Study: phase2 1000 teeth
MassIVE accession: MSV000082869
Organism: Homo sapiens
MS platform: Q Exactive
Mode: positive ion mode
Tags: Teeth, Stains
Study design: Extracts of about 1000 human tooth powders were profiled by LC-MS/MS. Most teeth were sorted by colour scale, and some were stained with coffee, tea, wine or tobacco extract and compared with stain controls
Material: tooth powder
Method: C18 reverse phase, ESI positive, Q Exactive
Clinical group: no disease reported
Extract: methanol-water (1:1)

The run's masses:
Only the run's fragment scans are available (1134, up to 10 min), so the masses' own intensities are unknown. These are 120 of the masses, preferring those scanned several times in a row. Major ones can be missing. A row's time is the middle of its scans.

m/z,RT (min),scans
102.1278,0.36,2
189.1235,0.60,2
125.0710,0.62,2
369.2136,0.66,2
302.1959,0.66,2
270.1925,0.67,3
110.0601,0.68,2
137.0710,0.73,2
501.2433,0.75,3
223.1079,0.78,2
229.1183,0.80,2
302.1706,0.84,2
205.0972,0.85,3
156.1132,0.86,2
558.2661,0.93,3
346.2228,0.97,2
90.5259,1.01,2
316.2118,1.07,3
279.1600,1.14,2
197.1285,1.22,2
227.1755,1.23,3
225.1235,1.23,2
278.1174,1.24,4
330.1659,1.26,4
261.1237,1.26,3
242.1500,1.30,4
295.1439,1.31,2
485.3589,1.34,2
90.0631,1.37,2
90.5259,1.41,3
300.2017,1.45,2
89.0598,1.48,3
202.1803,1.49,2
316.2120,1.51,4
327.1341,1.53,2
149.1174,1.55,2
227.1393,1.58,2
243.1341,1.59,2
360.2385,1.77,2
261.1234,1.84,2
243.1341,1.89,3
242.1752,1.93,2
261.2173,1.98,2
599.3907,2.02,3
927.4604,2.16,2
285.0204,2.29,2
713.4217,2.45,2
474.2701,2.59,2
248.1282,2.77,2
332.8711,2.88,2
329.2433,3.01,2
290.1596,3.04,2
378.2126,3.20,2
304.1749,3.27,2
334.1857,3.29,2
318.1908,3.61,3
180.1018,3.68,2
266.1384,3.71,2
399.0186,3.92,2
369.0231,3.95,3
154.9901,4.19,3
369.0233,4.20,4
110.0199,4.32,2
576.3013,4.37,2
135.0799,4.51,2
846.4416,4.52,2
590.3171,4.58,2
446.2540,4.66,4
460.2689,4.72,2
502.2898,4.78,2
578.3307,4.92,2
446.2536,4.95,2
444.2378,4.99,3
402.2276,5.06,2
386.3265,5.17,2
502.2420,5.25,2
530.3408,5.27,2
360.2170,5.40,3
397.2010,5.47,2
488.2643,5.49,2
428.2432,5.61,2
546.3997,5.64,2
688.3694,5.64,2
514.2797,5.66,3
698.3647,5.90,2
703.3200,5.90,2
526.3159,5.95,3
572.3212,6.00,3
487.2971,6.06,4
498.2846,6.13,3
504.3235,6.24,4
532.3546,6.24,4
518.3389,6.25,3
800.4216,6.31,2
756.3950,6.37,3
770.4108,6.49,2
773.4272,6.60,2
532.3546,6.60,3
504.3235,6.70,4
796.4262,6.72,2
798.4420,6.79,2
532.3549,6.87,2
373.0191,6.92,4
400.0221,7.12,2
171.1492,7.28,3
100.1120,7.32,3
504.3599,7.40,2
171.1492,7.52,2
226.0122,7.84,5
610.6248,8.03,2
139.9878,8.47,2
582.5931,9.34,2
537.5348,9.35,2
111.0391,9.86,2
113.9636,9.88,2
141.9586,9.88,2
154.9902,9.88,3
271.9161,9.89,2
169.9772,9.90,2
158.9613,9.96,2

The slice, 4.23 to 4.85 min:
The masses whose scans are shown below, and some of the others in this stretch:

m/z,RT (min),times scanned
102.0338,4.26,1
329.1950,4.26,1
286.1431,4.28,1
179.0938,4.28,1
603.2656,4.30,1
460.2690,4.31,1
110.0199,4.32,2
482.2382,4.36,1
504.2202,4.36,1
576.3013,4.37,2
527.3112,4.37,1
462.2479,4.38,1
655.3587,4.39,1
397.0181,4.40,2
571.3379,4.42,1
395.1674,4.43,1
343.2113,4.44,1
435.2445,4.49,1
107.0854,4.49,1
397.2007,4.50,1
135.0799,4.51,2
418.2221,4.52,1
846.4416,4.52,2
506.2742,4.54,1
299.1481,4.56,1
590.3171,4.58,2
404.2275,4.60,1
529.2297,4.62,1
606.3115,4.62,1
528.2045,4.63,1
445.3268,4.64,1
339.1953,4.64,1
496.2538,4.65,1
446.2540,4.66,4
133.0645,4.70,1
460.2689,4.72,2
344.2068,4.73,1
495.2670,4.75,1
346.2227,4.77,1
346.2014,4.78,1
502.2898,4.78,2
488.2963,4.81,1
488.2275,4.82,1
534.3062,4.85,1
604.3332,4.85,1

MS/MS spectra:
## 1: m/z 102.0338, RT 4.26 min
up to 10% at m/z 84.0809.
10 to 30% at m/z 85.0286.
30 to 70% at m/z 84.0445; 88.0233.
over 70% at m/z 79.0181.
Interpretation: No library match. Formula: undetermined.

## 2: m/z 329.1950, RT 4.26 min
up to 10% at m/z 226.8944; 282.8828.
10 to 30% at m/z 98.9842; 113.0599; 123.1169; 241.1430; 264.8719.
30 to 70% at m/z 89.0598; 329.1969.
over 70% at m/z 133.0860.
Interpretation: Best ion formula, uncertain: C17H29O6+. (p = 0.51).
Annotated peaks: m/z 329.1969 C17H29O6+ (precursor); m/z 241.1430 C13H21O4+; m/z 133.0860 C6H13O3+; m/z 123.1169 C9H15+; m/z 113.0599 C6H9O2+; m/z 89.0598 C4H9O2+

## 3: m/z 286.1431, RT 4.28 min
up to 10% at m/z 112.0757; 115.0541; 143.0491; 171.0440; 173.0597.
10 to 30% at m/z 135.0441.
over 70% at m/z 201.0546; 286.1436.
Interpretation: C17H19NO3, seen as [M+H]+. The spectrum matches Piperine, O=C(C=CC=Cc1ccc2c(c1)OCO2)N1CCCCC1 (MSI level 2).
Annotated peaks: m/z 286.1436 C17H20NO3+ (precursor); m/z 201.0546 C12H9O3+ (*C(=O)C=CC=Cc1ccc2c(c1)OCO2); m/z 173.0597 C11H9O2+ (*C=CC=Cc1ccc2c(c1)OCO2); m/z 171.0440 C11H7O2+; m/z 143.0491 C10H7O+; m/z 135.0441 C8H7O2+; m/z 115.0541 C9H7+; m/z 112.0757 C6H10NO+ (*C(=O)N1CCCCC1)

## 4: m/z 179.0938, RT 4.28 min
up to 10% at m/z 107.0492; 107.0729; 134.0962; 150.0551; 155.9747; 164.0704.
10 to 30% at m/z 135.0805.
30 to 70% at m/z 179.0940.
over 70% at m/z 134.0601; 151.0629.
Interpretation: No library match. Formula: undetermined. Mass differences fit C2H4 to 151.0629. Fragments with one fitting formula: 135.0805 C9H11O+.

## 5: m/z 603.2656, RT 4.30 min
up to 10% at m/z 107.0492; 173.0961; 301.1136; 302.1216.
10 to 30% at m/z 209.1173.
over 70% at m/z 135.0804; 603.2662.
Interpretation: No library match. Tentative formulas, best first: C28H43O14+ 0.73. If right, neutral C28H42O14, [M+H]+. Under C28H43O14+: assigned product ions: 301.1136 C10H21O10+, 209.1173 C12H17O3+, 135.0804 C9H11O+, 107.0492 C7H7O+.

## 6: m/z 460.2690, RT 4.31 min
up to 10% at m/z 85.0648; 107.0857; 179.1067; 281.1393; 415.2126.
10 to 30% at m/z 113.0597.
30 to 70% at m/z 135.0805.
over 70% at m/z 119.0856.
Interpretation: Tentatively N=C(N)c1ccc(OCCCC2CCN(CCCOc3ccc(C(=N)N)cc3)CC2)cc1 (C25H35N5O2, [M+Na]+). A better scan would help confirm this. (p = 0.59).
Annotated peaks: m/z 135.0805 C9H11O+; m/z 119.0856 C9H11+; m/z 113.0597 C6H9O2+; m/z 107.0857 C8H11+
Chance of each structure for C25H35N5O2 [M+Na]+: N=C(N)c1ccc(OCCCC2CCN(CCCOc3ccc(C(=N)N)cc3)CC2)cc1 (0.59); other (0.41)

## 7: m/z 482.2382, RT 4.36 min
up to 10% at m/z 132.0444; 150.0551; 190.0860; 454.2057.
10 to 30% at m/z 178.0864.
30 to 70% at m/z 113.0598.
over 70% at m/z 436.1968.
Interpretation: Composition C24H36NO9+; not identified further. (p = 0.96). Class: Benzene and substituted derivatives.
Annotated peaks: m/z 454.2057 C22H32NO9+; m/z 436.1968 C22H30NO8+; m/z 190.0860 C11H12NO2+; m/z 178.0864 C10H12NO2+; m/z 132.0444 C8H6NO+; m/z 113.0598 C6H9O2+

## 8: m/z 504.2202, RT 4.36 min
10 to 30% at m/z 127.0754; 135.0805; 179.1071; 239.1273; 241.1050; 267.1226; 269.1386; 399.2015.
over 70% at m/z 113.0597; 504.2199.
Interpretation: Composition C24H35NNaO9+; not identified further. (p = 0.94). Class: Benzene and substituted derivatives. This ion alone may not settle the call.
Annotated peaks: m/z 504.2199 C24H35NNaO9+ (precursor); m/z 399.2015 C20H31O8+; m/z 269.1386 C14H21O5+; m/z 267.1226 C14H19O5+; m/z 241.1050 C10H18NaO5+; m/z 239.1273 C13H19O4+; m/z 179.1071 C11H15O2+; m/z 135.0805 C9H11O+; m/z 127.0754 C7H11O2+; m/z 113.0597 C6H9O2+

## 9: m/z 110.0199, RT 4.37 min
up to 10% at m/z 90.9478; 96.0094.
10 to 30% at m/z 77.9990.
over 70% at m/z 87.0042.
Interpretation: Likely inorganic or metal-containing ion. A better scan would help confirm this. (p = 0.90)

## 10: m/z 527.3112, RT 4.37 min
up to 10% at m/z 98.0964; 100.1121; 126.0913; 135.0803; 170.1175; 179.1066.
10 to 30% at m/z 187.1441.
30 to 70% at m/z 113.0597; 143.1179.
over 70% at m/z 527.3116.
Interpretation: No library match. Tentative formulas, best first: C30H43N2O6+ 0.65. Under C30H43N2O6+: assigned product ions: 187.1441 C9H19N2O2+, 179.1066 C11H15O2+, 170.1175 C9H16NO2+, 143.1179 C7H15N2O+, 135.0803 C9H11O+, 126.0913 C7H12NO+, 113.0597 C6H9O2+, 100.1121 C6H14N+, 98.0964 C6H12N+.

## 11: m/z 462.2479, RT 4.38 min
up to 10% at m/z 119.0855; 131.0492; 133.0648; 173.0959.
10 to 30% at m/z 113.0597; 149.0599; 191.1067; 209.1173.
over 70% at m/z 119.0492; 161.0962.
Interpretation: Ion C25H36NO7+, likely [M+NH4]+ of C25H32O7; structure open. (p = 0.95).
Annotated peaks: m/z 209.1173 C12H17O3+; m/z 191.1067 C12H15O2+; m/z 173.0959 C12H13O+; m/z 161.0962 C11H13O+; m/z 149.0599 C9H9O2+; m/z 133.0648 C9H9O+; m/z 131.0492 C9H7O+; m/z 119.0855 C9H11+; m/z 119.0492 C8H7O+; m/z 113.0597 C6H9O2+

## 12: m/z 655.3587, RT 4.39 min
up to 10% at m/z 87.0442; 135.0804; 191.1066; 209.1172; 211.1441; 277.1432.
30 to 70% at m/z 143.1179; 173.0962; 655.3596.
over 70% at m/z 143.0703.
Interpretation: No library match. Tentative formulas, best first: C36H51N2O9+ 0.12. Fragments with one fitting formula: 143.1179 C7H15N2O+, 143.0703 C7H11O3+.

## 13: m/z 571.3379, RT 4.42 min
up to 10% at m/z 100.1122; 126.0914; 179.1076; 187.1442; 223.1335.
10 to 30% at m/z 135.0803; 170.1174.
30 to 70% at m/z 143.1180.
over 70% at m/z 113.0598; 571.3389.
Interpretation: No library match. Tentative formulas, best first: C32H47N2O7+ 0.41. Fragments with one fitting formula: 143.1180 C7H15N2O+, 126.0914 C7H12NO+, 113.0598 C6H9O2+, 100.1122 C6H14N+.

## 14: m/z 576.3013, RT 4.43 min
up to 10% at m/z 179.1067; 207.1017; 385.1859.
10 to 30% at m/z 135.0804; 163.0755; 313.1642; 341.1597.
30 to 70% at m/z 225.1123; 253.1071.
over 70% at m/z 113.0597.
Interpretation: Ion C27H46NO12+, likely [M+NH4]+ of C27H42O12; structure open. (p = 0.89). Class: Carboxylic acids and derivatives.
Annotated peaks: m/z 385.1859 C19H29O8+; m/z 341.1597 C17H25O7+; m/z 313.1642 C16H25O6+; m/z 253.1071 C13H17O5+; m/z 225.1123 C12H17O4+; m/z 207.1017 C12H15O3+; m/z 179.1067 C11H15O2+; m/z 163.0755 C10H11O2+; m/z 135.0804 C9H11O+; m/z 113.0597 C6H9O2+

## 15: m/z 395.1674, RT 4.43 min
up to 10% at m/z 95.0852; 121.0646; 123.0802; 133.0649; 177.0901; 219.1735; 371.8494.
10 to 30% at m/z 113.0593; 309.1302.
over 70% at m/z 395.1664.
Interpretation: Ion C18H28NaO8+, likely [M+Na]+ of C18H28O8; structure open. (p = 0.72).
Annotated peaks: m/z 395.1664 C18H28NaO8+ (precursor); m/z 309.1302 C14H22NaO6+; m/z 219.1735 C15H23O+; m/z 177.0901 C11H13O2+; m/z 133.0649 C9H9O+; m/z 123.0802 C8H11O+; m/z 121.0646 C8H9O+; m/z 113.0593 C6H9O2+; m/z 95.0852 C7H11+

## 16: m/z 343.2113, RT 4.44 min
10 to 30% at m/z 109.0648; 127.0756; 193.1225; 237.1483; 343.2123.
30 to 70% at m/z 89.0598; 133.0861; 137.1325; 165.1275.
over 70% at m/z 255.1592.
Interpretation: Best ion formula, uncertain: C18H31O6+. (p = 0.83).
Annotated peaks: m/z 343.2123 C18H31O6+ (precursor); m/z 255.1592 C14H23O4+; m/z 237.1483 C14H21O3+; m/z 193.1225 C12H17O2+; m/z 165.1275 C11H17O+; m/z 137.1325 C10H17+; m/z 133.0861 C6H13O3+; m/z 127.0756 C7H11O2+; m/z 109.0648 C7H9O+; m/z 89.0598 C4H9O2+

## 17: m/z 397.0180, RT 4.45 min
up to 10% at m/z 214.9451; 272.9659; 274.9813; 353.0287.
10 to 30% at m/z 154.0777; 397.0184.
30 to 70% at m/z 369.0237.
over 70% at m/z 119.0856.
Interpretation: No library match. Tentative formulas, best first: C19H14BrN2O3+ 0.17. Mass differences fit CO to 369.0237. Fragments with one fitting formula: 119.0856 C9H11+.

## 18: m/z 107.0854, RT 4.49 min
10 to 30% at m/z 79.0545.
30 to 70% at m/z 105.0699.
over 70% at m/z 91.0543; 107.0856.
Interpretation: Composition C8H11+; not identified further. (p = 1.00).
Annotated peaks: m/z 107.0856 C8H11+ (precursor); m/z 91.0543 C7H7+; m/z 79.0545 C6H7+
Chance of each structure for C8H12O [M+H-H2O]+: 2,5-dimethylcyclohexa-2,4-dien-1-ol, CC1=CC=C(C)C(O)C1 (0.07); 1,5-dimethylcyclohexa-2,4-dien-1-ol, CC1=CC=CC(C)(O)C1 (0.06); 1,4-dimethylcyclohexa-2,4-dien-1-ol, CC1=CCC(C)(O)C=C1 (0.05); other (0.82)

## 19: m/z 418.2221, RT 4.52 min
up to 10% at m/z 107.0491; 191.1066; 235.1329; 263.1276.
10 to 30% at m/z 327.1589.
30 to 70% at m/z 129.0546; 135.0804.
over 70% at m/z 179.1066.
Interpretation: Composition C23H32NO6+; not identified further. (p = 1.00). Class: Benzene and substituted derivatives.
Annotated peaks: m/z 327.1589 C20H23O4+; m/z 263.1276 C15H19O4+; m/z 235.1329 C14H19O3+; m/z 179.1066 C11H15O2+; m/z 135.0804 C9H11O+; m/z 129.0546 C6H9O3+; m/z 107.0491 C7H7O+

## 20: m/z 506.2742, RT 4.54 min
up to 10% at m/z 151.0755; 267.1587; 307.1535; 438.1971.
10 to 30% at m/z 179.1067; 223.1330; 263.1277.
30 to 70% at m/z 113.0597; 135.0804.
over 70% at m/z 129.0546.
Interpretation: Ion C27H40NO8+, likely [M+NH4]+ of C27H36O8; structure open. (p = 0.97).
Annotated peaks: m/z 307.1535 C17H23O5+; m/z 267.1587 C15H23O4+; m/z 263.1277 C15H19O4+; m/z 223.1330 C13H19O3+; m/z 179.1067 C11H15O2+; m/z 151.0755 C9H11O2+; m/z 135.0804 C9H11O+; m/z 129.0546 C6H9O3+; m/z 113.0597 C6H9O2+

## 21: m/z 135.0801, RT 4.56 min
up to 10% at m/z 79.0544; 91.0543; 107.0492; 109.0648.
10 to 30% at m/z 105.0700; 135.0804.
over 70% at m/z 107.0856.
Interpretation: Composition C9H11O+; not identified further. (p = 1.00). Class: Benzene and substituted derivatives.
Annotated peaks: m/z 135.0804 C9H11O+ (precursor); m/z 109.0648 C7H9O+; m/z 107.0856 C8H11+; m/z 105.0700 C8H9+; m/z 91.0543 C7H7+

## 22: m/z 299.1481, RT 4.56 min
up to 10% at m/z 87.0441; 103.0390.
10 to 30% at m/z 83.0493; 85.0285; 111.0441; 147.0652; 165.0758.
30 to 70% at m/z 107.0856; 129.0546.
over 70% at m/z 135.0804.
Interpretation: Ion C15H23O6+, likely [M+H]+ of C15H22O6; structure open. (p = 0.98).
Annotated peaks: m/z 165.0758 C6H13O5+; m/z 147.0652 C6H11O4+; m/z 135.0804 C9H11O+; m/z 129.0546 C6H9O3+; m/z 111.0441 C6H7O2+; m/z 107.0856 C8H11+; m/z 103.0390 C4H7O3+; m/z 87.0441 C4H7O2+; m/z 85.0285 C4H5O2+; m/z 83.0493 C5H7O+
Chance of each structure for C15H22O6 [M+H]+: Cc1ccc(C2OCC(O)C(C(O)C(O)CO)O2)cc1C (0.11); Cc1ccc(C2OC(CO)C(O)C(C(O)CO)O2)cc1C (0.08); Cc1ccc(C2OCC(O)C(C(O)C(O)CO)O2)c(C)c1 (0.06); other (0.75)

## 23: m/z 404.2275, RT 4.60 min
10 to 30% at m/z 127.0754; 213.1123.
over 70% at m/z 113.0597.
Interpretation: Ion C19H34NO8+, likely [M+NH4]+ of C19H30O8; structure open. (p = 0.98).
Annotated peaks: m/z 213.1123 C11H17O4+; m/z 127.0754 C7H11O2+; m/z 113.0597 C6H9O2+

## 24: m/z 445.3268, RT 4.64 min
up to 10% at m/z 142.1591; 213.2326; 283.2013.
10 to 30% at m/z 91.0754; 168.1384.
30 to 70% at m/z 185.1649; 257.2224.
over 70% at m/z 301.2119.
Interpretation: Best ion formula, uncertain: C23H45N2O6+. (p = 0.64).
Annotated peaks: m/z 301.2119 C15H29N2O4+; m/z 283.2013 C15H27N2O3+; m/z 257.2224 C14H29N2O2+; m/z 185.1649 C10H21N2O+; m/z 168.1384 C10H18NO+; m/z 142.1591 C9H20N+; m/z 91.0754 C4H11O2+

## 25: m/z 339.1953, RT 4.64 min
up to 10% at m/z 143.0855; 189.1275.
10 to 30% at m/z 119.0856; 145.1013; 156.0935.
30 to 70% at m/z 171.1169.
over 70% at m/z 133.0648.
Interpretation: Composition C22H27O3+; not identified further. (p = 1.00).
Annotated peaks: m/z 189.1275 C13H17O+; m/z 171.1169 C13H15+; m/z 156.0935 C12H12+•; m/z 145.1013 C11H13+; m/z 133.0648 C9H9O+; m/z 119.0856 C9H11+

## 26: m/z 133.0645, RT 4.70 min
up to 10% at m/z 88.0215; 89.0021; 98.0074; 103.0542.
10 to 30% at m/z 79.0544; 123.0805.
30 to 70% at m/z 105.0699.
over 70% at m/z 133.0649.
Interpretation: Composition C9H9O+; not identified further. (p = 1.00). Class: Benzene and substituted derivatives.
Annotated peaks: m/z 133.0649 C9H9O+ (precursor); m/z 105.0699 C8H9+; m/z 103.0542 C8H7+; m/z 79.0544 C6H7+

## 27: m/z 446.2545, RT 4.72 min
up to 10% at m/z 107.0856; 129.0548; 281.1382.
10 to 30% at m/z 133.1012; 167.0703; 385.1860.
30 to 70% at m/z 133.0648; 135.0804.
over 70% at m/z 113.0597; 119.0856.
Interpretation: Ion C25H36NO6+, likely [M+NH4]+ of C25H32O6; structure open. (p = 0.93).
Annotated peaks: m/z 281.1382 C15H21O5+; m/z 167.0703 C9H11O3+; m/z 135.0804 C9H11O+; m/z 133.1012 C10H13+; m/z 133.0648 C9H9O+; m/z 129.0548 C6H9O3+; m/z 119.0856 C9H11+; m/z 113.0597 C6H9O2+; m/z 107.0856 C8H11+
Chance of each structure for C25H32O6 [M+NH4]+: Cc1ccc(C2OC3COC(c4ccc(C(C)C)cc4)OC3C(C(O)CO)O2)cc1C (0.18); Cc1ccc(C2OCC3OC(c4ccc(C(C)C)cc4)OC(C(O)CO)C3O2)cc1C (0.10); Cc1ccc(C2OC(C(O)CO)C3OC(c4ccc(C)c(C)c4)OC(C)C3O2)cc1C (0.05); other (0.67)

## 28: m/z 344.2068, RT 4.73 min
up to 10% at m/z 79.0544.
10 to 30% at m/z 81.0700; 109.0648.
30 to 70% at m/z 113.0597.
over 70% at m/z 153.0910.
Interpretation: Ion C17H30NO6+, likely [M+NH4]+ of C17H26O6; structure open. (p = 0.99).
Annotated peaks: m/z 153.0910 C9H13O2+; m/z 113.0597 C6H9O2+; m/z 109.0648 C7H9O+; m/z 81.0700 C6H9+

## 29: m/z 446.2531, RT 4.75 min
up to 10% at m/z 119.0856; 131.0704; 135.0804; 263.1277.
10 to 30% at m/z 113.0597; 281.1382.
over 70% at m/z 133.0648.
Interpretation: Ion C25H36NO6+, likely [M+NH4]+ of C25H32O6; structure open. (p = 0.92).
Annotated peaks: m/z 281.1382 C15H21O5+; m/z 263.1277 C15H19O4+; m/z 133.0648 C9H9O+; m/z 119.0856 C9H11+; m/z 113.0597 C6H9O2+
Chance of each structure for C25H32O6 [M+NH4]+: Cc1ccc(C2OC3COC(c4ccc(C(C)C)cc4)OC3C(C(O)CO)O2)cc1C (0.18); Cc1ccc(C2OCC3OC(c4ccc(C(C)C)cc4)OC(C(O)CO)C3O2)cc1C (0.10); Cc1ccc(C2OC(C(O)CO)C3OC(c4ccc(C)c(C)c4)OC(C)C3O2)cc1C (0.05); other (0.67)

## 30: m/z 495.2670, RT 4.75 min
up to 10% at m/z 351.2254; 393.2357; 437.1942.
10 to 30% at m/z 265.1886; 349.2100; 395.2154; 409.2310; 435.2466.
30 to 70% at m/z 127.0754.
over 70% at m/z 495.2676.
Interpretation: Best ion formula, uncertain: C23H40N2NaO8+. (p = 0.51).
Annotated peaks: m/z 495.2676 C23H40N2NaO8+ (precursor); m/z 435.2466 C21H36N2NaO6+; m/z 409.2310 C19H34N2NaO6+; m/z 395.2154 C18H32N2NaO6+; m/z 393.2357 C19H34N2NaO5+; m/z 351.2254 C17H32N2NaO4+; m/z 349.2100 C17H30N2NaO4+; m/z 265.1886 C13H26N2NaO2+; m/z 127.0754 C7H11O2+

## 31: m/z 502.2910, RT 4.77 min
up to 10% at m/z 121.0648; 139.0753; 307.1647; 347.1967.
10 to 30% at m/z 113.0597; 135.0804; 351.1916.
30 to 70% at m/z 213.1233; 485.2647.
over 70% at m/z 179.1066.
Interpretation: Composition C27H40N3O6+; not identified further. (p = 0.94). Class: Benzene and substituted derivatives.
Annotated peaks: m/z 485.2647 C27H37N2O6+; m/z 351.1916 C18H27N2O5+; m/z 347.1967 C19H27N2O4+; m/z 307.1647 C16H23N2O4+; m/z 213.1233 C10H17N2O3+; m/z 179.1066 C11H15O2+; m/z 139.0753 C8H11O2+; m/z 135.0804 C9H11O+; m/z 113.0597 C6H9O2+

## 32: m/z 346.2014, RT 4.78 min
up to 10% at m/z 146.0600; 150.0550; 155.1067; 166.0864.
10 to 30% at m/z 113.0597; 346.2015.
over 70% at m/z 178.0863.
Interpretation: Composition C20H28NO4+; not identified further. (p = 1.00).
Annotated peaks: m/z 346.2015 C20H28NO4+ (precursor); m/z 178.0863 C10H12NO2+; m/z 155.1067 C9H15O2+; m/z 150.0550 C8H8NO2+; m/z 146.0600 C9H8NO+; m/z 113.0597 C6H9O2+

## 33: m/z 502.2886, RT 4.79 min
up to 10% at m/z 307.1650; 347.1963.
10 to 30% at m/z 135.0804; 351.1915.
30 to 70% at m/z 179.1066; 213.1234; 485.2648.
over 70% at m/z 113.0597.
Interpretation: Composition C27H40N3O6+; not identified further. (p = 0.94). Class: Benzene and substituted derivatives.
Annotated peaks: m/z 485.2648 C27H37N2O6+; m/z 351.1915 C18H27N2O5+; m/z 307.1650 C16H23N2O4+; m/z 213.1234 C10H17N2O3+; m/z 179.1066 C11H15O2+; m/z 135.0804 C9H11O+; m/z 113.0597 C6H9O2+

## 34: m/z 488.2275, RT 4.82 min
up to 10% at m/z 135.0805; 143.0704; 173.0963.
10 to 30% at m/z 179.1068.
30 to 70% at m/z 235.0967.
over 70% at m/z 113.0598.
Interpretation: Ion C26H34NO8+, likely [M+NH4]+ of C26H30O8; structure open. (p = 0.95).
Annotated peaks: m/z 235.0967 C13H15O4+; m/z 179.1068 C11H15O2+; m/z 173.0963 C12H13O+; m/z 143.0704 C7H11O3+; m/z 135.0805 C9H11O+; m/z 113.0598 C6H9O2+
Chance of each structure for C26H30O8 [M+NH4]+: C=C(C)C(=O)OCC(O)COc1ccc(C(C)(C)c2ccc(OCC3COC(=O)O3)cc2)cc1 (in silico) (0.22); other (0.78)

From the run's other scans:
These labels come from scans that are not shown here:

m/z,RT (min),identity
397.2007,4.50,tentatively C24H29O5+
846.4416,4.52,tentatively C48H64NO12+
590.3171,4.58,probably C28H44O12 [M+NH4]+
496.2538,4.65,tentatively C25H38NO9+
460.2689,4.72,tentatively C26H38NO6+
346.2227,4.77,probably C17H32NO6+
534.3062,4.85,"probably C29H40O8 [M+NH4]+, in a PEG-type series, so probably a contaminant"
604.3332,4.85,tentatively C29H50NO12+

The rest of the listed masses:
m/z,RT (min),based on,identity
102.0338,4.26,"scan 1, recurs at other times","no label (perhaps background, or a peak's tail)"
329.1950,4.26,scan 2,tentatively C17H29O6+
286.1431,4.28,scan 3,"putatively Piperine, C17H19NO3 [M+H]+"
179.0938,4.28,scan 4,no label
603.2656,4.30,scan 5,no label
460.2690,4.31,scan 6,"tentatively N=C(N)c1ccc(OCCCC2CCN(CCCOc3ccc(C(=N)N)cc3)CC2)cc1, C25H35N5O2 [M+Na]+"
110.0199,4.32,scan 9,probably an inorganic or metal-containing ion
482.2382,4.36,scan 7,C24H36NO9+
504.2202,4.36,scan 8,probably C24H35NNaO9+
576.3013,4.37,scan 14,probably C27H42O12 [M+NH4]+
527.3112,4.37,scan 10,no label
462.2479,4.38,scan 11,probably C25H32O7 [M+NH4]+
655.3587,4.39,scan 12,no label
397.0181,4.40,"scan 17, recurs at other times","no label (perhaps background, or a peak's tail)"
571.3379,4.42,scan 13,no label
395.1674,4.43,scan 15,probably C18H28O8 [M+Na]+
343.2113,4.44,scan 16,tentatively C18H31O6+
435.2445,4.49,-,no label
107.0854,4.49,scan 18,C8H11+
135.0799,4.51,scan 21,C9H11O+
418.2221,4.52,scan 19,C23H32NO6+
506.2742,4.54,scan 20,probably C27H36O8 [M+NH4]+
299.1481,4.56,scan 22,probably C15H22O6 [M+H]+
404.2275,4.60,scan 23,probably C19H30O8 [M+NH4]+
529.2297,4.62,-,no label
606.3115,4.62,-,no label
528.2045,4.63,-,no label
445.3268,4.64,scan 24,tentatively C23H45N2O6+
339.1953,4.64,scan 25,C22H27O3+
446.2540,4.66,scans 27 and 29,"probably C25H32O6 [M+NH4]+, in a PEG-type series, so probably a contaminant"
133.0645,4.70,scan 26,C9H9O+
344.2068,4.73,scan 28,probably C17H26O6 [M+NH4]+
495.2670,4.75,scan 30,tentatively C23H40N2NaO8+
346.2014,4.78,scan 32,C20H28NO4+
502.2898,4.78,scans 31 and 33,C27H40N3O6+
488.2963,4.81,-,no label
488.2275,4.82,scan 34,probably C26H30O8 [M+NH4]+